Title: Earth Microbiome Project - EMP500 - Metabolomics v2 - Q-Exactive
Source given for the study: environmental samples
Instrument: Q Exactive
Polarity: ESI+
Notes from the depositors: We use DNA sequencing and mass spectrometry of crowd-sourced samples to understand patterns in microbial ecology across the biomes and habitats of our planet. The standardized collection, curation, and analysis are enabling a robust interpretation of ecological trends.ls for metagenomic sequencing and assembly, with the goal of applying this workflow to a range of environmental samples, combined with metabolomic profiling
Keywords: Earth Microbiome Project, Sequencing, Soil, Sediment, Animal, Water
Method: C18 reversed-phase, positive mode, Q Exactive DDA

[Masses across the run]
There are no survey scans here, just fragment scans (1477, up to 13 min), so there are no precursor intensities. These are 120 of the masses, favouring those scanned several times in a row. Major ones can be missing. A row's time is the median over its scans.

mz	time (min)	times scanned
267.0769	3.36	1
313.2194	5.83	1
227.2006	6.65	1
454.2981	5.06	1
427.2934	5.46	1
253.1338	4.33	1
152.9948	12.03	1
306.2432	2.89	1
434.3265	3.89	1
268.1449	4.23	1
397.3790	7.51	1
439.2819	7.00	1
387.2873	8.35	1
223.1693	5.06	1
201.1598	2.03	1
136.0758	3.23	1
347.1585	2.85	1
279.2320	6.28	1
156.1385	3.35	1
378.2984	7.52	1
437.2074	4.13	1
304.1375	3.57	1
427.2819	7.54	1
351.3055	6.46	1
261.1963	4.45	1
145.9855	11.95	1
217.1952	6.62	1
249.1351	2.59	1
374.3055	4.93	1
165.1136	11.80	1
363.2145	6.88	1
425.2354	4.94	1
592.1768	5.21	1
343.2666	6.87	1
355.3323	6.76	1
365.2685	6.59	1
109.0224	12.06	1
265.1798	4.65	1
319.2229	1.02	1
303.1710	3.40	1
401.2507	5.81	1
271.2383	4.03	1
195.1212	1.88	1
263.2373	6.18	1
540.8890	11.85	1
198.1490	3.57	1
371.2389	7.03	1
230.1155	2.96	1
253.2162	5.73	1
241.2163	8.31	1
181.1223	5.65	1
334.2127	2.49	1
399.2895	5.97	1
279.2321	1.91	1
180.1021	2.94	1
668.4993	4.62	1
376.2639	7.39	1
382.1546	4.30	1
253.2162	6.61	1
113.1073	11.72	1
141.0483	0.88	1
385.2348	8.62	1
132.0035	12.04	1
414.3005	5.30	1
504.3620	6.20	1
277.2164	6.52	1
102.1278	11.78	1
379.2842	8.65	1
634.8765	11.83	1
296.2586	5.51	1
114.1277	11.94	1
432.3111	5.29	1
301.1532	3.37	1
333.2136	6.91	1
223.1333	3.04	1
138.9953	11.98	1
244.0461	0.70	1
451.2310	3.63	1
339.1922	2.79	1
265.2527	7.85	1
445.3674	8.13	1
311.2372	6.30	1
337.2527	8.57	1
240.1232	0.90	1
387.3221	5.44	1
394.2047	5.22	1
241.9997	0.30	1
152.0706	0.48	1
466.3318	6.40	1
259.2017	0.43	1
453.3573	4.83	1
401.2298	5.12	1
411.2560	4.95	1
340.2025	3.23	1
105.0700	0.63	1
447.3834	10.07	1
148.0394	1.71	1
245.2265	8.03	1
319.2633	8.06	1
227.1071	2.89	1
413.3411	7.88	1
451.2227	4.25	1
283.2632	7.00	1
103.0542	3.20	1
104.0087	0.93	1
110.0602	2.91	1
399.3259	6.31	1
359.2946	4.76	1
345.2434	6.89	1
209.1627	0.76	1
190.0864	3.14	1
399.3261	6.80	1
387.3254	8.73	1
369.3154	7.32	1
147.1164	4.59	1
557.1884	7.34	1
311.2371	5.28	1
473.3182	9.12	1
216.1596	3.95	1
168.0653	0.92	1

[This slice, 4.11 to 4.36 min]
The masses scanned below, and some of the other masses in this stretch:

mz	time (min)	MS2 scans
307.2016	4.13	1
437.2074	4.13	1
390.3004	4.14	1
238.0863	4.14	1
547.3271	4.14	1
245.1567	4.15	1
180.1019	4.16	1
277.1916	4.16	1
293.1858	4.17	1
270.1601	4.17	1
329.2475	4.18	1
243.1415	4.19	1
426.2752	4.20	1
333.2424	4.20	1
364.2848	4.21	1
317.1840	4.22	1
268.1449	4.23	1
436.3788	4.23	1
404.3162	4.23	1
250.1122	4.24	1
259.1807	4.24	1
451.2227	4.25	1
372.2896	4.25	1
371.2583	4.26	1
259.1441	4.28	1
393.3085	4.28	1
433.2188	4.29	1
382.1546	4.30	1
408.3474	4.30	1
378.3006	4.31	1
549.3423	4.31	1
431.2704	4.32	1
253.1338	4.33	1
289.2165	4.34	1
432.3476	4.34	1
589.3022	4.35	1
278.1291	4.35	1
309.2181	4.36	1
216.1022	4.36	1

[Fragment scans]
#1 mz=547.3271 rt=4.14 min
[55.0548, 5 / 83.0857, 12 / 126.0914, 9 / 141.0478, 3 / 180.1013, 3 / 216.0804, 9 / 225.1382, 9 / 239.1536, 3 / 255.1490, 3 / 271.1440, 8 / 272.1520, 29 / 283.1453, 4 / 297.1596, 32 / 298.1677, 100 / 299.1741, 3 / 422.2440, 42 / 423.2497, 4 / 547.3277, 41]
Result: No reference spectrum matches. No confident formula. By mass alone: 126.0914 C7H12NO+, 83.0857 C6H11+.

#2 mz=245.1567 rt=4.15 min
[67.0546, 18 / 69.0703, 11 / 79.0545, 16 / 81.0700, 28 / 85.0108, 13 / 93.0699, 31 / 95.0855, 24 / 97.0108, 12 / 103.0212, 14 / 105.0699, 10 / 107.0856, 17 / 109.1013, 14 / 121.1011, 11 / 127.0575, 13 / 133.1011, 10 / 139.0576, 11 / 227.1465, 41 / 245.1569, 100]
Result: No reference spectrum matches. Formula candidates: C13H25O2S+, score 0.89. Assuming C13H25O2S+: fragments: 227.1465 C13H23OS+, 127.0575 C7H11S+, 109.1013 C8H13+, 107.0856 C8H11+, 105.0699 C8H9+, 103.0212 C4H7OS+, 97.0108 C5H5S+, 95.0855 C7H11+, 93.0699 C7H9+, 85.0108 C4H5S+, 81.0700 C6H9+, 79.0545 C6H7+, 69.0703 C5H9+, 67.0546 C5H7+. Losses from the precursor: H2O to 227.1465.

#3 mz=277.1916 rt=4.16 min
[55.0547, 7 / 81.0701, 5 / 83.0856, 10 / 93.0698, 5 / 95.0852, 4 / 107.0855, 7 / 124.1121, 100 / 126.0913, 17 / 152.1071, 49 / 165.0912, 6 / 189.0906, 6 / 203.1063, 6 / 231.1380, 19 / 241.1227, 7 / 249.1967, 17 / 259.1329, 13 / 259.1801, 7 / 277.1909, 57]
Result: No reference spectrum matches. Formula candidates: C16H25N2O2+, score 0.88. The first would be C16H24N2O2 as [M+H]+. Assuming C16H25N2O2+: assigned ions: 259.1801 C16H23N2O+, 249.1967 C15H25N2O+, 231.1380 C15H19O2+, 203.1063 C13H15O2+, 189.0906 C12H13O2+, 165.0912 C10H13O2+, 152.1071 C9H14NO+, 126.0913 C7H12NO+, 124.1121 C8H14N+, 107.0855 C8H11+, 95.0852 C7H11+, 93.0698 C7H9+, 83.0856 C6H11+, 81.0701 C6H9+, 55.0547 C4H7+. Losses from the precursor: CO to 249.1967.

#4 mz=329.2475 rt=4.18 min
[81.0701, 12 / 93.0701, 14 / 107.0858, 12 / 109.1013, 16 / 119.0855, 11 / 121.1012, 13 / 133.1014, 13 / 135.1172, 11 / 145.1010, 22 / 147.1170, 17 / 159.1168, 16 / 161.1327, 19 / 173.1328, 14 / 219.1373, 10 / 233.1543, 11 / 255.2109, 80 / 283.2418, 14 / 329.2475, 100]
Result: Level 3: related to the [M+H-H2O]+ ion of Androsterone, CC12CCC3C(CCC4CC(O)CCC43C)C1CCC2=O, with +C3H4O (+56.0262 Da). Ion formula C22H33O2+. The scaffold is a hypothesis.
Peaks: 81.0701: C6H9+ | 93.0701: C7H9+ | 107.0858: C8H11+ | 109.1013: C8H13+ | 119.0855: C9H11+ | 145.1010: C11H13+ | 159.1168: C12H15+ | 161.1327: C12H17+ | 173.1328: C13H17+ | 219.1373: C14H19O2+ | 233.1543: C15H21O2+ loss of C7H12 | 255.2109: C19H27+ loss of C3H6O2 | 329.2475: C22H33O2+ (precursor)

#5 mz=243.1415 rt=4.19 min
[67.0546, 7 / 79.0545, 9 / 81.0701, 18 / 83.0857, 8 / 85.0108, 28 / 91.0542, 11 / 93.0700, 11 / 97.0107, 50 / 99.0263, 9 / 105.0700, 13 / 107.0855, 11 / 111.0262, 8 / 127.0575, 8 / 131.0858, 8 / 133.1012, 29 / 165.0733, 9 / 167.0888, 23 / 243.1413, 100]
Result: Best ion formula, uncertain: C13H23O2S+. Confidence 0.70.
Peaks: 67.0546: C5H7+ | 79.0545: C6H7+ | 81.0701: C6H9+ | 83.0857: C6H11+ | 85.0108: C4H5S+ | 91.0542: C7H7+ | 93.0700: C7H9+ | 97.0107: C5H5S+ | 99.0263: C5H7S+ | 105.0700: C8H9+ | 107.0855: C8H11+ | 111.0262: C6H7S+ | 127.0575: C7H11S+ | 131.0858: C10H11+ | 165.0733: C10H13S+ | 167.0888: C10H15S+ loss of C3H8O2 | 243.1413: C13H23O2S+ (precursor)

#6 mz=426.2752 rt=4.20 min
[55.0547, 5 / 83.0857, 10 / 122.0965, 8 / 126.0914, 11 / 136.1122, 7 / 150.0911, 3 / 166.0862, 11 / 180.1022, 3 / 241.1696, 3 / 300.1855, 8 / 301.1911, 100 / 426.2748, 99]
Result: Best ion formula, uncertain: C25H36N3O3+. Confidence 0.69.
Peaks: 55.0547: C4H7+ | 83.0857: C6H11+ | 122.0965: C8H12N+ | 126.0914: C7H12NO+ | 136.1122: C9H14N+ | 166.0862: C9H12NO2+ | 301.1911: C18H25N2O2+ | 426.2748: C25H36N3O3+ (precursor)

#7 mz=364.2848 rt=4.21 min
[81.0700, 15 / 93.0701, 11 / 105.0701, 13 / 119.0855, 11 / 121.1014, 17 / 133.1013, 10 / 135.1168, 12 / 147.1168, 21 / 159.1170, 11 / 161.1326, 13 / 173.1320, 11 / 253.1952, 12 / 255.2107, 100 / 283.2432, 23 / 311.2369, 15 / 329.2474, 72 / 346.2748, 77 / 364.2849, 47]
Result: Ion formula C22H38NO3+; adduct and structure open. Confidence 1.00. Class: Steroids and steroid derivatives.
Peaks: 81.0700: C6H9+ | 93.0701: C7H9+ | 105.0701: C8H9+ | 119.0855: C9H11+ | 159.1170: C12H15+ | 161.1326: C12H17+ | 173.1320: C13H17+ | 253.1952: C19H25+ | 255.2107: C19H27+ | 311.2369: C22H31O+ loss of 2 H2O + NH3 | 329.2474: C22H33O2+ loss of H2O + NH3 | 346.2748: C22H36NO2+ loss of H2O | 364.2849: C22H38NO3+ (precursor)

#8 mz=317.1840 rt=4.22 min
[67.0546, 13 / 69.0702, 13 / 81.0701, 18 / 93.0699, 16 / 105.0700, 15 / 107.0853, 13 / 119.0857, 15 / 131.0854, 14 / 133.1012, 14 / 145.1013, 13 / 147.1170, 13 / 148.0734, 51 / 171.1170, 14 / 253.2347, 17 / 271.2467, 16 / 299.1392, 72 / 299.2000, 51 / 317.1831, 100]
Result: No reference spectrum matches. No confident formula. By mass alone: 145.1013 C11H13+, 131.0854 C10H11+, 119.0857 C9H11+, 107.0853 C8H11+, 105.0700 C8H9+, 93.0699 C7H9+, 81.0701 C6H9+, 69.0702 C5H9+, 67.0546 C5H7+.

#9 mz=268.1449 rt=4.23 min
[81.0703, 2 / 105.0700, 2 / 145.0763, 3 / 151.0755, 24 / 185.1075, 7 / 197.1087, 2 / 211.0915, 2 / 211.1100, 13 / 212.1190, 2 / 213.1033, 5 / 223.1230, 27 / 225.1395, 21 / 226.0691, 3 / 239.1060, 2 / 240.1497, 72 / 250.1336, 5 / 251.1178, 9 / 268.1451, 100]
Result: Ion formula C16H18N3O+; adduct and structure open. Confidence 0.97.
Peaks: 145.0763: C9H9N2+ | 185.1075: C12H13N2+ loss of C4H5NO | 211.1100: C13H13N3+• | 213.1033: C13H13N2O+ loss of C3H5N | 223.1230: C15H15N2+ loss of CH3NO | 225.1395: C15H17N2+ loss of HNCO | 240.1497: C15H18N3+ loss of CO | 250.1336: C16H16N3+ loss of H2O | 251.1178: C16H15N2O+ loss of NH3 | 268.1451: C16H18N3O+ (precursor)

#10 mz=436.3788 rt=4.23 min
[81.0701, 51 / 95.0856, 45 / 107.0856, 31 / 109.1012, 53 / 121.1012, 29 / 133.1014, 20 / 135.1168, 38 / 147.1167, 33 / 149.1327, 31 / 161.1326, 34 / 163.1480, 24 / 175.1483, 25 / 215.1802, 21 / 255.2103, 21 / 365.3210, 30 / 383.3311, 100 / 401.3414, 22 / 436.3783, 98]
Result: Ion formula C27H50NO3+; adduct and structure open. Confidence 0.99. Class: Steroids and steroid derivatives.
Peaks: 81.0701: C6H9+ | 95.0856: C7H11+ | 107.0856: C8H11+ | 109.1012: C8H13+ | 149.1327: C11H17+ | 161.1326: C12H17+ | 163.1480: C12H19+ | 175.1483: C13H19+ | 215.1802: C16H23+ | 365.3210: C27H41+ | 383.3311: C27H43O+ loss of 2 H2O + NH3 | 401.3414: C27H45O2+ loss of H2O + NH3 | 436.3783: C27H50NO3+ (precursor)

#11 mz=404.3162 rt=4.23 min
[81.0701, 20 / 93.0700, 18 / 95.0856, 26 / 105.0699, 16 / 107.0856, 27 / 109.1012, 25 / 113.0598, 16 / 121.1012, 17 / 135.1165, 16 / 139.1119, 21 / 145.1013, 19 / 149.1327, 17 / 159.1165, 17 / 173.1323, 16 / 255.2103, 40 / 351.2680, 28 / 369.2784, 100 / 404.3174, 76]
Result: Ion formula C25H42NO3+; adduct and structure open. Confidence 0.98.
Peaks: 81.0701: C6H9+ | 93.0700: C7H9+ | 95.0856: C7H11+ | 105.0699: C8H9+ | 107.0856: C8H11+ | 109.1012: C8H13+ | 113.0598: C6H9O2+ | 139.1119: C9H15O+ | 145.1013: C11H13+ | 149.1327: C11H17+ | 159.1165: C12H15+ | 173.1323: C13H17+ | 255.2103: C19H27+ | 351.2680: C25H35O+ loss of 2 H2O + NH3 | 369.2784: C25H37O2+ loss of H2O + NH3 | 404.3174: C25H42NO3+ (precursor)

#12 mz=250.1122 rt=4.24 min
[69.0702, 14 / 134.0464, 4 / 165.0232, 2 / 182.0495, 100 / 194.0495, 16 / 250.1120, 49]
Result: Ion formula C11H16N5S+; adduct and structure open. Confidence 1.00.
Peaks: 69.0702: C5H9+ | 134.0464: C5H4N5+ | 182.0495: C6H8N5S+ loss of C5H8 | 194.0495: C7H8N5S+ loss of C4H8 | 250.1120: C11H16N5S+ (precursor)

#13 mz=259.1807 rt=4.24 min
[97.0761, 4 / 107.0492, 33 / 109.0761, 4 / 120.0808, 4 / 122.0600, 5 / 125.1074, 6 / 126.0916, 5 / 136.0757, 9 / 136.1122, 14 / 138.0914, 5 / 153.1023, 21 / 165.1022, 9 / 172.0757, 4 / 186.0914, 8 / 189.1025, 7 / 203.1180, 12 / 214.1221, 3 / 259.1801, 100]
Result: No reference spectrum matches. Formula candidates: C16H23N2O+, score 0.73. The first would be C16H22N2O as [M+H]+. Assuming C16H23N2O+: fragments: 214.1221 C14H16NO+, 203.1180 C12H15N2O+, 189.1025 C11H13N2O+, 186.0914 C12H12NO+, 172.0757 C11H10NO+, 165.1022 C9H13N2O+, 153.1023 C8H13N2O+, 138.0914 C8H12NO+, 136.1122 C9H14N+, 136.0757 C8H10NO+, 126.0916 C7H12NO+, 125.1074 C7H13N2+, 122.0600 C7H8NO+, 120.0808 C8H10N+, 109.0761 C6H9N2+, 107.0492 C7H7O+, 97.0761 C5H9N2+. Losses from the precursor: C2H7N to 214.1221, C4H8 to 203.1180.

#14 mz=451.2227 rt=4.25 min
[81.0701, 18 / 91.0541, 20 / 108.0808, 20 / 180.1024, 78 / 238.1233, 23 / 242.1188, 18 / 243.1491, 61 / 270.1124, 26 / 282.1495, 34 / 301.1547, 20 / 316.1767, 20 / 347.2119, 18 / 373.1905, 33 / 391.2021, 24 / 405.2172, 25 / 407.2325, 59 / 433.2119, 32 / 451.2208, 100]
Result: Ion formula C26H31N2O5+; adduct and structure open. Confidence 0.99.
Peaks: 81.0701: C6H9+ | 91.0541: C7H7+ | 108.0808: C7H10N+ | 180.1024: C10H14NO2+ | 238.1233: C16H16NO+ | 243.1491: C15H19N2O+ | 270.1124: C16H16NO3+ | 282.1495: C18H20NO2+ | 301.1547: C17H21N2O3+ | 347.2119: C23H27N2O+ | 373.1905: C24H25N2O2+ loss of C2H6O3 | 391.2021: C24H27N2O3+ loss of C2H4O2 | 405.2172: C25H29N2O3+ loss of CH2O2 | 407.2325: C25H31N2O3+ loss of CO2 | 433.2119: C26H29N2O4+ loss of H2O | 451.2208: C26H31N2O5+ (precursor)

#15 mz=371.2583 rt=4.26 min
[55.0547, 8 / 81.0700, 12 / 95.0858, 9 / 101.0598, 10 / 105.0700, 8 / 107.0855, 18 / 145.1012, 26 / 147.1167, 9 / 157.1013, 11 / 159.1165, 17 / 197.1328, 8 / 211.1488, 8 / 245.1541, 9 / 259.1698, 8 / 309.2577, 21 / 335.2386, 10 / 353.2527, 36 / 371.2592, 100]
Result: Ion C24H35O3+, likely [M+H-2H2O]+ of C24H38O5; structure open. Confidence 0.75. Class: Steroids and steroid derivatives.
Structure candidates for C24H38O5 [M+H-2H2O]+, most likely first: 0.12 CC(CCC(=O)O)C1CCC2C3C(=CC(O)C12C)C1(C)CCC(O)CC1CC3O | 0.10 CC(CCC(=O)O)C1CCC2C3C(=O)C(O)C4CC(O)CCC4(C)C3CCC12C | 0.03 CC(CCC(=O)O)C1CCC2C3C(O)C=C4CC(O)CCC4(C)C3C(O)CC12C | 0.75 none of these
Peaks: 55.0547: C4H7+ | 81.0700: C6H9+ | 95.0858: C7H11+ | 101.0598: C5H9O2+ | 105.0700: C8H9+ | 107.0855: C8H11+ | 145.1012: C11H13+ | 157.1013: C12H13+ | 159.1165: C12H15+ | 197.1328: C15H17+ | 211.1488: C16H19+ | 245.1541: C16H21O2+ | 259.1698: C17H23O2+ | 309.2577: C23H33+ loss of CH2O3 | 371.2592: C24H35O3+ (precursor)

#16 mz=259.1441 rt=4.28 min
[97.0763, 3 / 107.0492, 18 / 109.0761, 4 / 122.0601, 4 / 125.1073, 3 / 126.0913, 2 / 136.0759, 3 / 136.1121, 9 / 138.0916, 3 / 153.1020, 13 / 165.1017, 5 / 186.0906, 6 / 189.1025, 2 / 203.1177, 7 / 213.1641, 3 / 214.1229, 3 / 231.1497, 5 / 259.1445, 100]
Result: Ion C15H19N2O2+, likely [M+H]+ of C15H18N2O2; structure open. Confidence 0.90.
Peaks: 97.0763: C5H9N2+ | 107.0492: C7H7O+ | 109.0761: C6H9N2+ | 122.0601: C7H8NO+ | 125.1073: C7H13N2+ | 126.0913: C7H12NO+ | 136.0759: C8H10NO+ | 136.1121: C9H14N+ | 138.0916: C8H12NO+ | 153.1020: C8H13N2O+ | 165.1017: C9H13N2O+ loss of C6H6O | 186.0906: C12H12NO+ loss of C3H7NO | 189.1025: C11H13N2O+ loss of C4H6O | 203.1177: C12H15N2O+ loss of C3H4O | 214.1229: C14H16NO+ loss of CH3NO | 231.1497: C14H19N2O+ loss of CO | 259.1445: C15H19N2O2+ (precursor)

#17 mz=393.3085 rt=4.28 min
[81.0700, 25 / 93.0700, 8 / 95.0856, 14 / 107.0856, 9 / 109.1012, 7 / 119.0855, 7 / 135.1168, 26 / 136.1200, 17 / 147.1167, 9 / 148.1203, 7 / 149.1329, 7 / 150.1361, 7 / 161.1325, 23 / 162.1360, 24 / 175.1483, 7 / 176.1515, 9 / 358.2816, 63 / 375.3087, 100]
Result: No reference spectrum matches. No confident formula. By mass alone: 161.1325 C12H17+, 149.1329 C11H17+, 119.0855 C9H11+, 109.1012 C8H13+, 107.0856 C8H11+, 95.0856 C7H11+, 93.0700 C7H9+, 81.0700 C6H9+.

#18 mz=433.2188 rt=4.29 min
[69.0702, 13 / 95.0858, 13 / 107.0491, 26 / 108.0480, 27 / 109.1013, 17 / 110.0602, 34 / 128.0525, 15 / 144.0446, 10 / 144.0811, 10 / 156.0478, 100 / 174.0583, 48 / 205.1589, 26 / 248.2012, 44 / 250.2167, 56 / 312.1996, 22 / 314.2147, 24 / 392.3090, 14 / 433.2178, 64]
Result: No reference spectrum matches. Formula candidates: C20H37N2O4S2+, score 0.60. The first would be C20H36N2O4S2 as [M+H]+. Assuming C20H37N2O4S2+: assigned ions: 314.2147 C17H32NO2S+, 312.1996 C17H30NO2S+, 250.2167 C16H28NO+, 248.2012 C16H26NO+, 205.1589 C14H21O+, 174.0583 C7H12NO2S+, 156.0478 C7H10NOS+, 144.0811 C10H10N+, 144.0446 C9H6NO+, 128.0525 C6H10NS+, 110.0602 C6H8NO+, 109.1013 C8H13+, 108.0480 C3H10NOS+, 107.0491 C7H7O+, 95.0858 C7H11+, 69.0702 C5H9+.

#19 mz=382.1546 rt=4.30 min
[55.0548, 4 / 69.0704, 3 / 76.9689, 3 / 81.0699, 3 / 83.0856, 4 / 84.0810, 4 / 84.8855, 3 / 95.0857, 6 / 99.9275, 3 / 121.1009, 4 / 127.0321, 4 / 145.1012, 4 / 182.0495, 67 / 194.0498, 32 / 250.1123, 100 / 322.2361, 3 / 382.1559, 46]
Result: [M+H]+ of C16H23N5O4S, probably CSc1nc(NCC=C(C)C)c2ncn(C3OC(CO)C(O)C3O)c2n1. Confidence 0.73. Class: Purine nucleosides.
Structure candidates for C16H23N5O4S [M+H]+, most likely first: 0.73 CSc1nc(NCC=C(C)C)c2ncn(C3OC(CO)C(O)C3O)c2n1 | 0.27 none of these
Peaks: 55.0548: C4H7+ from *C=C(C)C | 83.0856: C6H11+ | 84.0810: C5H10N+ from *NCC=C(C)C | 95.0857: C7H11+ | 145.1012: C11H13+ | 182.0495: C6H8N5S+ | 194.0498: C7H8N5S+ | 250.1123: C11H16N5S+ from *n1cnc2c(NCC=C(C)C)nc(SC)nc21 | 382.1559: C16H24N5O4S+ (precursor)

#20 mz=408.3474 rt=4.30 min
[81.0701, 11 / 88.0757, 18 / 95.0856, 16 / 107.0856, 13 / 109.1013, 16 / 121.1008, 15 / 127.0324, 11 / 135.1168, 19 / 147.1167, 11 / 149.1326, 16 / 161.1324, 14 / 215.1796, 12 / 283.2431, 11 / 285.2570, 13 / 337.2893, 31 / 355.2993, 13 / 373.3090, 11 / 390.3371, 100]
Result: Ion formula C25H46NO3+; adduct and structure open. Confidence 0.99. Class: Steroids and steroid derivatives.
Peaks: 81.0701: C6H9+ | 95.0856: C7H11+ | 107.0856: C8H11+ | 109.1013: C8H13+ | 149.1326: C11H17+ | 161.1324: C12H17+ | 215.1796: C16H23+ | 337.2893: C25H37+ | 355.2993: C25H39O+ loss of 2 H2O + NH3 | 390.3371: C25H44NO2+ loss of H2O

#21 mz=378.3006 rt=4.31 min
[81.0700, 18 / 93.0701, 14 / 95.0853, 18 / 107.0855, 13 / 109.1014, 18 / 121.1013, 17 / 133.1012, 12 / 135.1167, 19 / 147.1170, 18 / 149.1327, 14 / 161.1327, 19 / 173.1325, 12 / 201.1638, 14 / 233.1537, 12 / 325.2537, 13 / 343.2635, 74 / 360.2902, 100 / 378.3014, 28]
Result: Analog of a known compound (CC(CCC(=O)O)C1CCC2C3C(O)CC4CC(NN)CCC4(C)C3CCC12C); mass difference -29.0265, -CH3N. Likely C23H39NO3, observed as [M+H]+. The formula is firmer than the structure.
Peaks: 81.0700: C6H9+ | 93.0701: C7H9+ | 95.0853: C7H11+ | 107.0855: C8H11+ | 109.1014: C8H13+ | 149.1327: C11H17+ | 161.1327: C12H17+ | 173.1325: C13H17+ | 201.1638: C15H21+ | 343.2635: C23H35O2+ loss of H2O + NH3 | 360.2902: C23H38NO2+ loss of H2O | 378.3014: C23H40NO3+ (precursor)

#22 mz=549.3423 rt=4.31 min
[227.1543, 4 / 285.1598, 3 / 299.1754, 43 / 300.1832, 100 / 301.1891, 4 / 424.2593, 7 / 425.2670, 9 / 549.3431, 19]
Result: Ion formula C32H45N4O4+; adduct and structure open. Confidence 0.90. Class: Tetrapyrroles and derivatives. A better scan would help confirm this.
Peaks: 299.1754: C18H23N2O2+ | 300.1832: C18H24N2O2+• | 424.2593: C25H34N3O3+ | 549.3431: C32H45N4O4+ (precursor)

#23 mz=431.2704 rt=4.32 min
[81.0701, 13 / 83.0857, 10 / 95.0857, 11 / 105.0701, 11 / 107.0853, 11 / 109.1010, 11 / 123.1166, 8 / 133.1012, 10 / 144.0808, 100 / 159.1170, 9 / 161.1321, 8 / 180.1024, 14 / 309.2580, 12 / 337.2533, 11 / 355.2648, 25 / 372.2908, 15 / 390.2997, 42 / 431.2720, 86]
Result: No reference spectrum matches. No confident formula. By mass alone: 161.1321 C12H17+, 159.1170 C12H15+, 144.0808 C10H10N+, 123.1166 C9H15+, 109.1010 C8H13+, 107.0853 C8H11+, 105.0701 C8H9+, 95.0857 C7H11+, 83.0857 C6H11+, 81.0701 C6H9+.

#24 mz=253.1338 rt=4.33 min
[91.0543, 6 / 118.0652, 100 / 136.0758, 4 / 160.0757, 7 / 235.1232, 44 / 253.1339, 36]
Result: Ion C16H17N2O+, likely [M+H]+ of C16H16N2O; structure open. Confidence 0.95.
Peaks: 91.0543: C7H7+ | 118.0652: C8H8N+ | 160.0757: C10H10NO+ loss of C6H7N | 235.1232: C16H15N2+ loss of H2O | 253.1339: C16H17N2O+ (precursor)

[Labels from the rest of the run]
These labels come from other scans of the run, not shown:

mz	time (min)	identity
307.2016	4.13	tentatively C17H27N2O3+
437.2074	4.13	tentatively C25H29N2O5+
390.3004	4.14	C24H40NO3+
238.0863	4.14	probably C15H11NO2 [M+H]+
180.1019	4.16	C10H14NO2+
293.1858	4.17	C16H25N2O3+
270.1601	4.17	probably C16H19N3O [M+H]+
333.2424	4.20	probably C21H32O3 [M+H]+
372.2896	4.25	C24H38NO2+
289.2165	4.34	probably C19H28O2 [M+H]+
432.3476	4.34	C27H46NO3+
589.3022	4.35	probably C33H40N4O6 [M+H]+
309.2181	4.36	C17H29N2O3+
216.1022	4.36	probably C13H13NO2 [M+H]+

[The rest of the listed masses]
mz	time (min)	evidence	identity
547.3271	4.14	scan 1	unknown
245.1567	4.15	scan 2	unknown
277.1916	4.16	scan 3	unknown
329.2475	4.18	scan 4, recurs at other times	C22H33O2+ (perhaps background, or a peak's tail)
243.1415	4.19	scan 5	tentatively C13H23O2S+
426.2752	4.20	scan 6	tentatively C25H36N3O3+
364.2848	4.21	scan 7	C22H38NO3+
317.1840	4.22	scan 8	unknown
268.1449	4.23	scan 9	C16H18N3O+
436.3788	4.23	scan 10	C27H50NO3+
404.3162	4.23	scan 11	C25H42NO3+
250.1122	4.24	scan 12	C11H16N5S+
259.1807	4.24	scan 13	unknown
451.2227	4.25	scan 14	C26H31N2O5+
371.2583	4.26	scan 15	probably C24H38O5 [M+H-2H2O]+
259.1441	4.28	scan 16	probably C15H18N2O2 [M+H]+
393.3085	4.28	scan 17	unknown
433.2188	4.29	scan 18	unknown
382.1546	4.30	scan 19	likely CSc1nc(NCC=C(C)C)c2ncn(C3OC(CO)C(O)C3O)c2n1, C16H23N5O4S [M+H]+
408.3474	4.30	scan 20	C25H46NO3+
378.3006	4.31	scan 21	probably C23H39NO3 [M+H]+
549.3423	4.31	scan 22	probably C32H45N4O4+
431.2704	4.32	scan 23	unknown
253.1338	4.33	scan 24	probably C16H16N2O [M+H]+
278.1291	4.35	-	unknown